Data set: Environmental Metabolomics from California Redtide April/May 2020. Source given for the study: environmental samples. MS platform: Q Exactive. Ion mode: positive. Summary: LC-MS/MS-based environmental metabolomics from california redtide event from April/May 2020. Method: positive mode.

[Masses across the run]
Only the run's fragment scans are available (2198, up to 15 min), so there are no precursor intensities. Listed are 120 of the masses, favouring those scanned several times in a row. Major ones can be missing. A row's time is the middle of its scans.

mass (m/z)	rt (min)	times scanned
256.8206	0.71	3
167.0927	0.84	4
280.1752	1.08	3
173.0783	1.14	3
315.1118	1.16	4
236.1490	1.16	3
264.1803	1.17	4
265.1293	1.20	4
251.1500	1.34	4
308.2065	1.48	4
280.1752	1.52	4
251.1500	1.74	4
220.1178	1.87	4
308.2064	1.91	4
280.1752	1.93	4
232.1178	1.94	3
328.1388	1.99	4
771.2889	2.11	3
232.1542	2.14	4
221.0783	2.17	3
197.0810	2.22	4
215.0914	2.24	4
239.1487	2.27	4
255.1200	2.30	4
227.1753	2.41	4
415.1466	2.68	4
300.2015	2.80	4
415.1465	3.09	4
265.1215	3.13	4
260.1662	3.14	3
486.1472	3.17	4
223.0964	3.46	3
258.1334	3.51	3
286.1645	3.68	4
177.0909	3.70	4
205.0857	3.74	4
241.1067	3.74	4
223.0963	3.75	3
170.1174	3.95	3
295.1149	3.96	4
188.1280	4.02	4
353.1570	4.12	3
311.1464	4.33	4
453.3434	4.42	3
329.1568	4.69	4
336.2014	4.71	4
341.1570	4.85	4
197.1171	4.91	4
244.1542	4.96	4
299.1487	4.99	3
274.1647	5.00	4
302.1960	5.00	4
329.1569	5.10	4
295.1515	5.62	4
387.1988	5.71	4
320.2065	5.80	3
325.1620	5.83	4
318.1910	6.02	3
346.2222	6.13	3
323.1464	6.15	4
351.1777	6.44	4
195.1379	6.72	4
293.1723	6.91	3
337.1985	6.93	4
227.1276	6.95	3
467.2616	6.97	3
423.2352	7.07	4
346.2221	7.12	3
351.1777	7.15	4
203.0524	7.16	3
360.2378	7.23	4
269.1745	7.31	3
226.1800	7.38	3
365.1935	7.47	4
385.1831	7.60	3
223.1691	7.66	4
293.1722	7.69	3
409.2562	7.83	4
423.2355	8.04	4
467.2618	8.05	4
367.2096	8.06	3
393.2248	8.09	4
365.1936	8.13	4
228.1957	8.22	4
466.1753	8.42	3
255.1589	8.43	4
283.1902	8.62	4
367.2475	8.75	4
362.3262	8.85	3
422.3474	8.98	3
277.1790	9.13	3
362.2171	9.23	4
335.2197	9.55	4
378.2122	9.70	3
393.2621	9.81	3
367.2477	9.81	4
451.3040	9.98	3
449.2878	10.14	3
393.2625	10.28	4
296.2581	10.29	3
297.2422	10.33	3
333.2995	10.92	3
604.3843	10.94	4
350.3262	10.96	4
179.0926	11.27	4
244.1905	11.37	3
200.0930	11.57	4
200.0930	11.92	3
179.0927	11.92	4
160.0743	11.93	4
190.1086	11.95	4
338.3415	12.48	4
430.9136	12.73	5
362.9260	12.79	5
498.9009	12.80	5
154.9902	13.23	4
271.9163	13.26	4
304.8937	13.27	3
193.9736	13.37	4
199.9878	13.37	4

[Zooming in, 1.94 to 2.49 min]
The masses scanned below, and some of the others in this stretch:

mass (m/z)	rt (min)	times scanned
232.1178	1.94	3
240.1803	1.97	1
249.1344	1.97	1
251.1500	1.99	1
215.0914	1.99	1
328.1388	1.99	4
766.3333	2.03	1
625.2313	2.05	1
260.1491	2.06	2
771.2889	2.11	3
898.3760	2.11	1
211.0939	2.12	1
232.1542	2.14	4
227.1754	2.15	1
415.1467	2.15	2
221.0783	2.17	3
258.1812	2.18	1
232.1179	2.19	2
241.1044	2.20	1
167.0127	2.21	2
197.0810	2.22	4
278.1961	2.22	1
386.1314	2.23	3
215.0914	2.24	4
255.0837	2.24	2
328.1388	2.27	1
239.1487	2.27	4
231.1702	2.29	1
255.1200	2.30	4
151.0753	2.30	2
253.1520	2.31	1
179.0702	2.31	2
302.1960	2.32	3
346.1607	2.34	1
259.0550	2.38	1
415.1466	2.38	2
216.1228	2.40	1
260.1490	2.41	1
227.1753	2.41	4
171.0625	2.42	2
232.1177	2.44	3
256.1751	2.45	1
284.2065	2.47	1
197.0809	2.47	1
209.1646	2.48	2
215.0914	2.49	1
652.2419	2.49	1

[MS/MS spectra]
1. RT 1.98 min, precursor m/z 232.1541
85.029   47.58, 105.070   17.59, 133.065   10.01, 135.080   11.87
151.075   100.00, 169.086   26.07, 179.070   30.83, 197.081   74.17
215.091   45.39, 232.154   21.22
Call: Level 3: CAR 4:0 | C11H21NO4 | [M+H]+.
Annotated peaks: 232.154 precursor; 169.086 C9H13O3+; 151.075 C9H11O2+; 135.080 C9H11O+; 133.065 C9H9O+; 105.070 C8H9+; 85.029 C4H5O2+

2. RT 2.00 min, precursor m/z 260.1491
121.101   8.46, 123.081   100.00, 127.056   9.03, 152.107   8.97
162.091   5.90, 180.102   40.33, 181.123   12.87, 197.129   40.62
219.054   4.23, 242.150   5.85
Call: Tentative composition C12H22NO5+. (p = 0.58).
Annotated peaks: 181.123 C11H17O2+; 180.102 C10H14NO2+; 162.091 C10H12NO+; 152.107 C9H14NO+

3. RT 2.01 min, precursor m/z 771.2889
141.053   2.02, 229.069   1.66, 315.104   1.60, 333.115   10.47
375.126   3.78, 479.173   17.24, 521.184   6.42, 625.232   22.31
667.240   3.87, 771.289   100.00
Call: Likely formula C30H52O21 ([M+Na]+, ion C30H52NaO21+). (p = 0.98).
Annotated peaks: 771.289 precursor; 625.232 C24H42NaO17+; 521.184 C20H34NaO14+; 479.173 C18H32NaO13+; 229.069 C8H14NaO6+; 141.053 C5H10NaO3+

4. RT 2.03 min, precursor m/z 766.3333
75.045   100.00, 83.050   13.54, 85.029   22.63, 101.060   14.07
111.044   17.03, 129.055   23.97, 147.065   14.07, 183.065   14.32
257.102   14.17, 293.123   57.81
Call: Appears at about the same time as scan 3, and the two masses fit one molecule, C30H52O21, as [M+Na]+ there and [M+NH4]+ here. The ion is then C30H56NO21+.
Annotated peaks: 293.123 C12H21O8+; 257.102 C12H17O6+; 183.065 C9H11O4+; 147.065 C6H11O4+; 129.055 C6H9O3+; 111.044 C6H7O2+; 101.060 C5H9O2+; 85.029 C4H5O2+; 83.050 C5H7O+; 75.045 C3H7O2+

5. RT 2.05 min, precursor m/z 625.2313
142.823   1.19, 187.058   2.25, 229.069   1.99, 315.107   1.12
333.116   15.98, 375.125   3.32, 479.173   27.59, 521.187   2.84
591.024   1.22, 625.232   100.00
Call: Tentatively CC1OC(OC2C(OC3C(OC4C(O)OC(C)C(O)C4O)OC(C)C(O)C3O)OC(C)C(O)C2O)C(O)C(O)C1O or a related isomer (C24H42O17, [M+Na]+). (p = 0.51).
Annotated peaks: 625.232 precursor; 521.187 C22H33O14+; 479.173 C18H32NaO13+; 333.116 C12H22NaO9+; 315.107 C14H19O8+; 229.069 C8H14NaO6+; 187.058 C6H12NaO5+

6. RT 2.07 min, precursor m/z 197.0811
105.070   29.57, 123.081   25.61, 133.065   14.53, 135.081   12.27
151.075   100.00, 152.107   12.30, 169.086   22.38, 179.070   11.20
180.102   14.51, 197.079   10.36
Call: Composition C10H13O4+; not identified further. (p = 1.00).
Annotated peaks: 197.079 precursor; 179.070 C10H11O3+; 169.086 C9H13O3+; 151.075 C9H11O2+; 135.081 C9H11O+; 133.065 C9H9O+; 105.070 C8H9+

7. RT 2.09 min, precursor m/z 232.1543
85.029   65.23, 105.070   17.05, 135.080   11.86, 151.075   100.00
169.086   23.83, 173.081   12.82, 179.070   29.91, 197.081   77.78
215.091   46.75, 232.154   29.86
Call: acylcarnitine; CAR 4:0; C11H21NO4; [M+H]+.
Annotated peaks: 232.154 precursor; 173.081 C8H13O4+; 169.086 C9H13O3+; 151.075 C9H11O2+; 135.080 C9H11O+; 105.070 C8H9+; 85.029 C4H5O2+

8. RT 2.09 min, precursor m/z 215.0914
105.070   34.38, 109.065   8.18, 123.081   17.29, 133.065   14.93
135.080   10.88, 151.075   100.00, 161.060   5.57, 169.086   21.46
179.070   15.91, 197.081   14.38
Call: Composition C10H15O5+; not identified further. (p = 1.00).
Annotated peaks: 197.081 C10H13O4+; 179.070 C10H11O3+; 169.086 C9H13O3+; 161.060 C10H9O2+; 151.075 C9H11O2+; 135.080 C9H11O+; 133.065 C9H9O+; 109.065 C7H9O+; 105.070 C8H9+

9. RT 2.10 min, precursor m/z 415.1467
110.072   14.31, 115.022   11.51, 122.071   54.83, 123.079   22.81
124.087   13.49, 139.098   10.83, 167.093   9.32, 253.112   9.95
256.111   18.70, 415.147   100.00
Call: By mass alone: 167.093 C7H11N4O+, 139.098 C6H11N4+, 124.087 C6H10N3+, 122.071 C6H8N3+, 110.072 C5H8N3+. Possible markers: 110.072 (histidine immonium). Formula candidates: C17H27N4O4S2+ 0.10.

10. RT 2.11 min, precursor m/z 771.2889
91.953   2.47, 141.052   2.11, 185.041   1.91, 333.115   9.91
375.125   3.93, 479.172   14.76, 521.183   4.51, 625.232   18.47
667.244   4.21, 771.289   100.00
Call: Likely formula C30H52O21 ([M+Na]+, ion C30H52NaO21+).

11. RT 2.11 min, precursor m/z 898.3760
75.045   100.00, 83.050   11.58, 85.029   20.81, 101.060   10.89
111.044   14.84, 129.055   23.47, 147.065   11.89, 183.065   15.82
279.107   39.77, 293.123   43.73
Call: By mass alone: 129.055 C6H9O3+, 111.044 C6H7O2+, 101.060 C5H9O2+, 85.029 C4H5O2+, 83.050 C5H7O+.

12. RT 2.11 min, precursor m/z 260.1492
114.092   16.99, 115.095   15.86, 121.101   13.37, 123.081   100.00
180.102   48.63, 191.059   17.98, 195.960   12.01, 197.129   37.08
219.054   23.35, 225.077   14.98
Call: Tentative composition C12H22NO5+. (p = 0.58).
Annotated peaks: 180.102 C10H14NO2+

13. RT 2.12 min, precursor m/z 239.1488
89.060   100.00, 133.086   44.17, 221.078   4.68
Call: Likely pentaethylene glycol, OCCOCCOCCOCCOCCO or a close isomer (C10H22O6, [M+H]+). (p = 0.82). Likely class: Organooxygen compounds.
Annotated peaks: 133.086 C6H13O3+; 89.060 C4H9O2+
Chance of each structure for C10H22O6 [M+H]+: pentaethylene glycol, OCCOCCOCCOCCOCCO (0.44); not listed (0.56)

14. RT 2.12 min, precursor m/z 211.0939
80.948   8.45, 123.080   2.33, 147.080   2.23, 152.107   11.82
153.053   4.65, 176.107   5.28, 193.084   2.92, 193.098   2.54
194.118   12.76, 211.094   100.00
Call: Tentative composition C9H16NaO4+. This spectrum alone may not be enough to confirm it.

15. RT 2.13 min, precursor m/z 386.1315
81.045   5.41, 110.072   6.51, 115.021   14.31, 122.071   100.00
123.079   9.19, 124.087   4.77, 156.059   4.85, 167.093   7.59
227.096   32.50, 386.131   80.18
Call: By mass alone: 167.093 C7H11N4O+, 122.071 C6H8N3+, 110.072 C5H8N3+, 81.045 C4H5N2+.

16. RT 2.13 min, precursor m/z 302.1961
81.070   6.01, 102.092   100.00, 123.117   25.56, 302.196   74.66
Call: [M+H]+ of C15H27NO5; best candidate, uncertain: CC1(C)CC(OC(=O)CCC(=O)O)CC(C)(C)N1CCO. (p = 0.65).
Annotated peaks: 302.196 precursor; 123.117 C9H15+; 102.092 C5H12NO+; 81.070 C6H9+
Chance of each structure for C15H27NO5 [M+H]+: CC1(C)CC(OC(=O)CCC(=O)O)CC(C)(C)N1CCO (0.65); CC1(C)CC(O)CC(C)(C)N1CCOC(=O)CCC(=O)O (0.05); CCON1C(C)(C)CC(OC(=O)CCC(=O)O)CC1(C)C (0.04); CC(O)N1C(C)(C)CC(OC(=O)CCC(=O)O)CC1(C)C (0.03); not listed (0.23)

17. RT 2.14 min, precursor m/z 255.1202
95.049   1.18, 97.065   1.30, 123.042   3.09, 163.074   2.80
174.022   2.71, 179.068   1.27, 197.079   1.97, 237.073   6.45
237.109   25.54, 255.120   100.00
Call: Tentative composition C11H20NaO5+. This spectrum alone may not be enough to confirm it. (p = 0.62).
Annotated peaks: 255.120 precursor; 237.109 C11H18NaO4+; 197.079 C8H14NaO4+; 179.068 C8H12NaO3+; 163.074 C8H12NaO2+; 123.042 C5H8NaO2+; 97.065 C6H9O+; 95.049 C6H7O+

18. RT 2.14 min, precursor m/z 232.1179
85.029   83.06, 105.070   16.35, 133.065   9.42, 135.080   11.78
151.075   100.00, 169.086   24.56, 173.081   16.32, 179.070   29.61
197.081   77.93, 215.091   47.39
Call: Likely formula C10H14O5 ([M+NH4]+, ion C10H18NO5+). (p = 0.93).
Annotated peaks: 215.091 C10H15O5+; 197.081 C10H13O4+; 179.070 C10H11O3+; 173.081 C8H13O4+; 169.086 C9H13O3+; 151.075 C9H11O2+; 135.080 C9H11O+; 133.065 C9H9O+; 105.070 C8H9+; 85.029 C4H5O2+

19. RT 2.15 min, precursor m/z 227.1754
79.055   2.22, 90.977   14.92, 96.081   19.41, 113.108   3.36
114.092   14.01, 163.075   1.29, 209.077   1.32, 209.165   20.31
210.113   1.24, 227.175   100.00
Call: Tentative composition C12H23N2O2+. (p = 0.62).
Annotated peaks: 227.175 precursor; 209.165 C12H21N2O+; 114.092 C6H12NO+; 113.108 C6H13N2+; 96.081 C6H10N+; 79.055 C6H7+

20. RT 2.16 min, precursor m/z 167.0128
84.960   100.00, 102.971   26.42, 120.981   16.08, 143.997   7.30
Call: Likely inorganic or metal-containing ion. (p = 0.80)

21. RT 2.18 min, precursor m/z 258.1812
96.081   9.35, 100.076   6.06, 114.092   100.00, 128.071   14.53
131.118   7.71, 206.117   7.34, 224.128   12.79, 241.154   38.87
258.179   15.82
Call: Likely formula C12H23N3O3 ([M+H]+, ion C12H24N3O3+). (p = 0.97).
Annotated peaks: 258.179 precursor; 241.154 C12H21N2O3+; 131.118 C6H15N2O+; 128.071 C6H10NO2+; 114.092 C6H12NO+; 100.076 C5H10NO+; 96.081 C6H10N+
Chance of each structure for C12H23N3O3 [M+H]+: NC(=O)CCCCCNC(=O)CCCCC(N)=O (in silico) (0.18); not listed (0.82)

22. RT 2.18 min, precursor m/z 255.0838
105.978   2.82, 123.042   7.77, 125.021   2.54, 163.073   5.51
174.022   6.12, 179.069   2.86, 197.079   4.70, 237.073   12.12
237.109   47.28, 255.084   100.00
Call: Likely formula C10H16O6 ([M+Na]+, ion C10H16NaO6+).

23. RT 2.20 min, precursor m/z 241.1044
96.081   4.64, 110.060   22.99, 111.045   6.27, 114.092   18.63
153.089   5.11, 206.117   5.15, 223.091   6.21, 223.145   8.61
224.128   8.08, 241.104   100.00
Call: By mass alone: 110.060 C6H8NO+.

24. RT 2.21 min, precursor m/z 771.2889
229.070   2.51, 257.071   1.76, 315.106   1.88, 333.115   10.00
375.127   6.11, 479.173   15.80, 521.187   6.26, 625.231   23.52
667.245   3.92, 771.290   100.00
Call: Likely formula C30H52O21 ([M+Na]+, ion C30H52NaO21+).

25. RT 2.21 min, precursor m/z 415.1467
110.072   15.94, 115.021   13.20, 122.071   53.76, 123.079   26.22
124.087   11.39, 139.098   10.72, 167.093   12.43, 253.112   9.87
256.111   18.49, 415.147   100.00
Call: By mass alone: 167.093 C7H11N4O+, 139.098 C6H11N4+, 124.087 C6H10N3+, 122.071 C6H8N3+, 110.072 C5H8N3+. Possible markers: 110.072 (histidine immonium). Formula candidates: C17H27N4O4S2+ 0.20.

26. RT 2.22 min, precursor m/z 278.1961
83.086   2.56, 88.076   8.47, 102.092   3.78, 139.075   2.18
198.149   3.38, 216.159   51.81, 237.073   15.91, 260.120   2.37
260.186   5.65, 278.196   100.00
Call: Tentative composition C13H28NO5+. (p = 0.60).
Annotated peaks: 278.196 precursor; 260.186 C13H26NO4+; 216.159 C11H22NO3+; 198.149 C11H20NO2+; 139.075 C8H11O2+; 102.092 C5H12NO+; 88.076 C4H10NO+; 83.086 C6H11+

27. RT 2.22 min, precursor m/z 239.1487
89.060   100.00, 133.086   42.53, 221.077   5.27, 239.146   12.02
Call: [M+H]+ of C10H22O6, probably pentaethylene glycol, OCCOCCOCCOCCOCCO. (p = 0.89). Likely class: Organooxygen compounds.
Annotated peaks: 133.086 C6H13O3+; 89.060 C4H9O2+
Chance of each structure for C10H22O6 [M+H]+: pentaethylene glycol, OCCOCCOCCOCCOCCO (0.89); not listed (0.11)

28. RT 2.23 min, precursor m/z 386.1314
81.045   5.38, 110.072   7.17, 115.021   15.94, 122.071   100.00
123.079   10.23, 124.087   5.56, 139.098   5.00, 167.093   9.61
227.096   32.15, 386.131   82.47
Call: By mass alone: 167.093 C7H11N4O+, 139.098 C6H11N4+, 124.087 C6H10N3+, 122.071 C6H8N3+, 110.072 C5H8N3+, 81.045 C4H5N2+.

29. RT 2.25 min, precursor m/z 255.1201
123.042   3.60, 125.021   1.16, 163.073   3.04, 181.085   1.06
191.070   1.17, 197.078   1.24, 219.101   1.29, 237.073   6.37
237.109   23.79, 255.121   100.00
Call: Tentative composition C11H20NaO5+. This spectrum alone may not be enough to confirm it. (p = 0.69).
Annotated peaks: 255.121 precursor; 237.109 C11H18NaO4+; 197.078 C8H14NaO4+; 163.073 C8H12NaO2+; 125.021 C4H6NaO3+; 123.042 C5H8NaO2+

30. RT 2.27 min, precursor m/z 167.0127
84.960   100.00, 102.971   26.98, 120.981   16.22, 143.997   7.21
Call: Likely inorganic or metal-containing ion. (p = 0.80)

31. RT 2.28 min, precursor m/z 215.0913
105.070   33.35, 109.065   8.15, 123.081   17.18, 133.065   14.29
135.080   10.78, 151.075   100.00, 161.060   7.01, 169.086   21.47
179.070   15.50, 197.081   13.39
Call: Elutes with scan 18, and the two masses fit one molecule, C10H14O5, as [M+NH4]+ there and [M+H]+ here. So this ion is probably C10H15O5+.
Annotated peaks: 197.081 C10H13O4+; 179.070 C10H11O3+; 169.086 C9H13O3+; 161.060 C10H9O2+; 151.075 C9H11O2+; 135.080 C9H11O+; 133.065 C9H9O+; 109.065 C7H9O+; 105.070 C8H9+

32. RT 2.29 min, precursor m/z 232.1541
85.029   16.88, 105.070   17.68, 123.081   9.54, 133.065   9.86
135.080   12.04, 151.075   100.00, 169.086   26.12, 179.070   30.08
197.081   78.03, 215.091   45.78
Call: Likely formula C11H18O4 ([M+NH4]+, ion C11H22NO4+). This scan alone may not settle the call. (p = 0.92).
Annotated peaks: 169.086 C9H13O3+; 151.075 C9H11O2+; 135.080 C9H11O+; 133.065 C9H9O+; 105.070 C8H9+; 85.029 C4H5O2+

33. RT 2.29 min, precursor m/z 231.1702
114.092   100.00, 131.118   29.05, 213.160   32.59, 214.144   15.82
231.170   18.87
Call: Composition C11H23N2O3+; not identified further. (p = 0.96).
Annotated peaks: 231.170 precursor; 214.144 C11H20NO3+; 213.160 C11H21N2O2+; 131.118 C6H15N2O+; 114.092 C6H12NO+
Chance of each structure for C11H22N2O3 [M+H]+: 6-(5-hydroxypentanoylamino)hexanamide, NC(=O)CCCCCNC(=O)CCCCO (0.25); not listed (0.75)

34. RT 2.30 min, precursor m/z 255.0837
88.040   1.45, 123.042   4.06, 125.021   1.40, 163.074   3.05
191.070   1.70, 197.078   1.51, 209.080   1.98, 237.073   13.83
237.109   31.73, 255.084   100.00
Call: Likely formula C10H16O6 ([M+Na]+, ion C10H16NaO6+).

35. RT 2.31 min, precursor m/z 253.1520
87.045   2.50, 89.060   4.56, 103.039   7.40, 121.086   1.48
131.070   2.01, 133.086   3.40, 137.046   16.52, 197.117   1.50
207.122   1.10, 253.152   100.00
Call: Likely formula C11H22N2O3 ([M+Na]+, ion C11H22N2NaO3+). (p = 0.92). Likely class: Carboxylic acids and derivatives. This scan alone may not settle the call.
Annotated peaks: 253.152 precursor; 197.117 C11H17O3+; 131.070 C6H11O3+; 103.039 C4H7O3+; 87.045 C4H7O2+

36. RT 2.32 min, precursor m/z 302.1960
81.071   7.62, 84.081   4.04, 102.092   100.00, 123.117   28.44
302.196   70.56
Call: [M+H]+ of C15H27NO5; best candidate, uncertain: CC1(C)CC(OC(=O)CCC(=O)O)CC(C)(C)N1CCO. (p = 0.65).
Annotated peaks: 302.196 precursor; 123.117 C9H15+; 102.092 C5H12NO+; 84.081 C5H10N+; 81.071 C6H9+
Chance of each structure for C15H27NO5 [M+H]+: CC1(C)CC(OC(=O)CCC(=O)O)CC(C)(C)N1CCO (0.65); CC1(C)CC(O)CC(C)(C)N1CCOC(=O)CCC(=O)O (0.05); CCON1C(C)(C)CC(OC(=O)CCC(=O)O)CC1(C)C (0.04); CC(O)N1C(C)(C)CC(OC(=O)CCC(=O)O)CC1(C)C (0.03); not listed (0.23)

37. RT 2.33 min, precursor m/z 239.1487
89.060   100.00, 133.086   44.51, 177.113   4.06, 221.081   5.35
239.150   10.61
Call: [M+H]+ of C10H22O6, probably pentaethylene glycol, OCCOCCOCCOCCOCCO. (p = 0.84).
Annotated peaks: 239.150 precursor; 177.113 C8H17O4+; 133.086 C6H13O3+; 89.060 C4H9O2+
Chance of each structure for C10H22O6 [M+H]+: pentaethylene glycol, OCCOCCOCCOCCOCCO (0.84); not listed (0.16)

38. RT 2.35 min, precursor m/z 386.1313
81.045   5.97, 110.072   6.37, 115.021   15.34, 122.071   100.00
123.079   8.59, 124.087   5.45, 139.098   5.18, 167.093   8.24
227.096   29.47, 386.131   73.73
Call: By mass alone: 167.093 C7H11N4O+, 139.098 C6H11N4+, 124.087 C6H10N3+, 122.071 C6H8N3+, 110.072 C5H8N3+, 81.045 C4H5N2+.

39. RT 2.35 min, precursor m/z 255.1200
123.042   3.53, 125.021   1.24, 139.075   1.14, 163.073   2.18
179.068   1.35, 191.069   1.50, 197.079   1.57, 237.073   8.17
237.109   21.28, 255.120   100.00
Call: Tentative composition C11H20NaO5+. This spectrum alone may not be enough to confirm it. (p = 0.72).
Annotated peaks: 255.120 precursor; 237.109 C11H18NaO4+; 197.079 C8H14NaO4+; 179.068 C8H12NaO3+; 163.073 C8H12NaO2+; 139.075 C8H11O2+; 125.021 C4H6NaO3+; 123.042 C5H8NaO2+

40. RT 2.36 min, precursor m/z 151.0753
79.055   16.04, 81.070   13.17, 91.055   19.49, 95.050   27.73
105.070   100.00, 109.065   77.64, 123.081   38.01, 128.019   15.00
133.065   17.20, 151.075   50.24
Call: Composition C9H11O2+; not identified further. (p = 1.00).
Annotated peaks: 151.075 precursor; 133.065 C9H9O+; 109.065 C7H9O+; 105.070 C8H9+; 95.050 C6H7O+; 91.055 C7H7+; 81.070 C6H9+; 79.055 C6H7+

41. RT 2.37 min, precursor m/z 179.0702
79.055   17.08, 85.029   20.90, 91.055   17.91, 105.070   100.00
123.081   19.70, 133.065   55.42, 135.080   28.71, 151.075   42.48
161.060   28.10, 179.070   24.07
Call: Composition C10H11O3+; not identified further. (p = 1.00).
Annotated peaks: 179.070 precursor; 161.060 C10H9O2+; 151.075 C9H11O2+; 135.080 C9H11O+; 133.065 C9H9O+; 105.070 C8H9+; 91.055 C7H7+; 85.029 C4H5O2+; 79.055 C6H7+

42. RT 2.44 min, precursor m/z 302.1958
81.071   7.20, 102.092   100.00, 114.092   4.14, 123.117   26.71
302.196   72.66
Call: [M+H]+ of C15H27NO5; best candidate, uncertain: CC1(C)CC(OC(=O)CCC(=O)O)CC(C)(C)N1CCO. (p = 0.65).
Annotated peaks: 302.196 precursor; 123.117 C9H15+; 114.092 C6H12NO+; 102.092 C5H12NO+; 81.071 C6H9+
Chance of each structure for C15H27NO5 [M+H]+: CC1(C)CC(OC(=O)CCC(=O)O)CC(C)(C)N1CCO (0.65); CC1(C)CC(O)CC(C)(C)N1CCOC(=O)CCC(=O)O (0.05); CCON1C(C)(C)CC(OC(=O)CCC(=O)O)CC1(C)C (0.04); CC(O)N1C(C)(C)CC(OC(=O)CCC(=O)O)CC1(C)C (0.03); not listed (0.23)

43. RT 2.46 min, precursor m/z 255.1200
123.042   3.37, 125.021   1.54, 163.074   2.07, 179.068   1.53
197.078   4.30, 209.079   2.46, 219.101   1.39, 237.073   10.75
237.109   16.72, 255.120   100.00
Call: Tentative composition C11H20NaO5+. This spectrum alone may not be enough to confirm it. (p = 0.67).
Annotated peaks: 255.120 precursor; 237.109 C11H18NaO4+; 209.079 C9H14NaO4+; 197.078 C8H14NaO4+; 179.068 C8H12NaO3+; 125.021 C4H6NaO3+; 123.042 C5H8NaO2+

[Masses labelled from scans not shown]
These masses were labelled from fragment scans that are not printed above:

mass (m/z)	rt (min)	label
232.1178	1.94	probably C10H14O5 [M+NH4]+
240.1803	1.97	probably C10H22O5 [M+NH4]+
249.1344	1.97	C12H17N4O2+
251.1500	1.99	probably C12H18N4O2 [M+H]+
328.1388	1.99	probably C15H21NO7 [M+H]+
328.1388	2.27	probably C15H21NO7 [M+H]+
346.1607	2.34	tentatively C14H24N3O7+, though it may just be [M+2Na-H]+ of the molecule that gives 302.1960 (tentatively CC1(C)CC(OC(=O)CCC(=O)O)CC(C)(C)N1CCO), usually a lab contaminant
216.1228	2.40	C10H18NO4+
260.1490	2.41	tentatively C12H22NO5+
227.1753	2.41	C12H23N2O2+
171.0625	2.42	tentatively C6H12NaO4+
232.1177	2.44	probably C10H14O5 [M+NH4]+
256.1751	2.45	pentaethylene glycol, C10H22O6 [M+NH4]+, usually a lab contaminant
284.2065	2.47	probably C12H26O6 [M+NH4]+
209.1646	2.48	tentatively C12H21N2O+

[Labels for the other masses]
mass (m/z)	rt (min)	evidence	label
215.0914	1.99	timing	probably [M+H]+ of the molecule that gives 232.1178 (C10H14O5)
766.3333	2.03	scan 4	probably C30H52O21 [M+NH4]+
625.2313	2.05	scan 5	tentatively CC1OC(OC2C(OC3C(OC4C(O)OC(C)C(O)C4O)OC(C)C(O)C3O)OC(C)C(O)C2O)C(O)C(O)C1O or an isomer, C24H42O17 [M+Na]+
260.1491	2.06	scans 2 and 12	tentatively C12H22NO5+
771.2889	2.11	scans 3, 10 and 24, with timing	probably [M+Na]+ of the molecule that gives 766.3333 (C30H52O21)
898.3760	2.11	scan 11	not assigned
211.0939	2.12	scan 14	tentatively C9H16NaO4+
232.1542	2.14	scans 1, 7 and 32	CAR 4:0, C11H21NO4 [M+H]+
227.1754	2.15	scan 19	tentatively C12H23N2O2+
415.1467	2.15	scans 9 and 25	not assigned
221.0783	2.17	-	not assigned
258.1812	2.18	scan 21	probably C12H23N3O3 [M+H]+
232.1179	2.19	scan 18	probably C10H14O5 [M+NH4]+
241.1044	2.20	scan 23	not assigned
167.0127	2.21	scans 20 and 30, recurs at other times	probably an inorganic or metal-containing ion (perhaps background, or a peak's tail)
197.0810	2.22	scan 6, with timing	probably [M+H-H2O]+ of the molecule that gives 232.1179 (C10H14O5)
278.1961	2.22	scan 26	tentatively C13H28NO5+
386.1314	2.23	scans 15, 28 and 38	not assigned
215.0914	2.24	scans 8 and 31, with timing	probably [M+H]+ of the molecule that gives 232.1179 (C10H14O5)
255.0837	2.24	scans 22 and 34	probably C10H16O6 [M+Na]+
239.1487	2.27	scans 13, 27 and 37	likely pentaethylene glycol or an isomer, C10H22O6 [M+H]+, usually a lab contaminant
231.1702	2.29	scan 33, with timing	probably [M+H]+ of the molecule that gives 253.1520 (C11H22N2O3)
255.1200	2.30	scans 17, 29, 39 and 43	tentatively C11H20NaO5+
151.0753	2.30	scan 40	C9H11O2+
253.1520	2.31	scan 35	probably C11H22N2O3 [M+Na]+
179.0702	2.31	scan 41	C10H11O3+
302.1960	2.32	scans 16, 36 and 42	tentatively CC1(C)CC(OC(=O)CCC(=O)O)CC(C)(C)N1CCO, C15H27NO5 [M+H]+, usually a lab contaminant
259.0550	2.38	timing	probably [M+2Na-H]+ of the molecule that gives 232.1177 (C10H14O5)
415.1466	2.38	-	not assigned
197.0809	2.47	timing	probably [M+H-H2O]+ of the molecule that gives 232.1177 (C10H14O5)
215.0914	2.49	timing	probably [M+H]+ of the molecule that gives 232.1177 (C10H14O5)
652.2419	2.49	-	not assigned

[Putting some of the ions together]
- At 1.94 min, 2 masses probably come from one molecule, C10H14O5: 232.1178 [M+NH4]+ and 215.0914 [M+H]+.
- At 2.03 min, 2 masses probably come from one molecule, C30H52O21: 766.3333 [M+NH4]+ and 771.2889 [M+Na]+.
- At 2.19 min, 3 masses probably come from one molecule, C10H14O5: 232.1179 [M+NH4]+, 215.0914 [M+H]+ and 197.0810 [M+H-H2O]+.
- At 2.31 min, 2 masses probably come from one molecule, C11H22N2O3: 253.1520 [M+Na]+ and 231.1702 [M+H]+.
- At 2.44 min, 4 masses probably come from one molecule, C10H14O5: 232.1177 [M+NH4]+, 215.0914 [M+H]+, 197.0809 [M+H-H2O]+ and 259.0550 [M+2Na-H]+.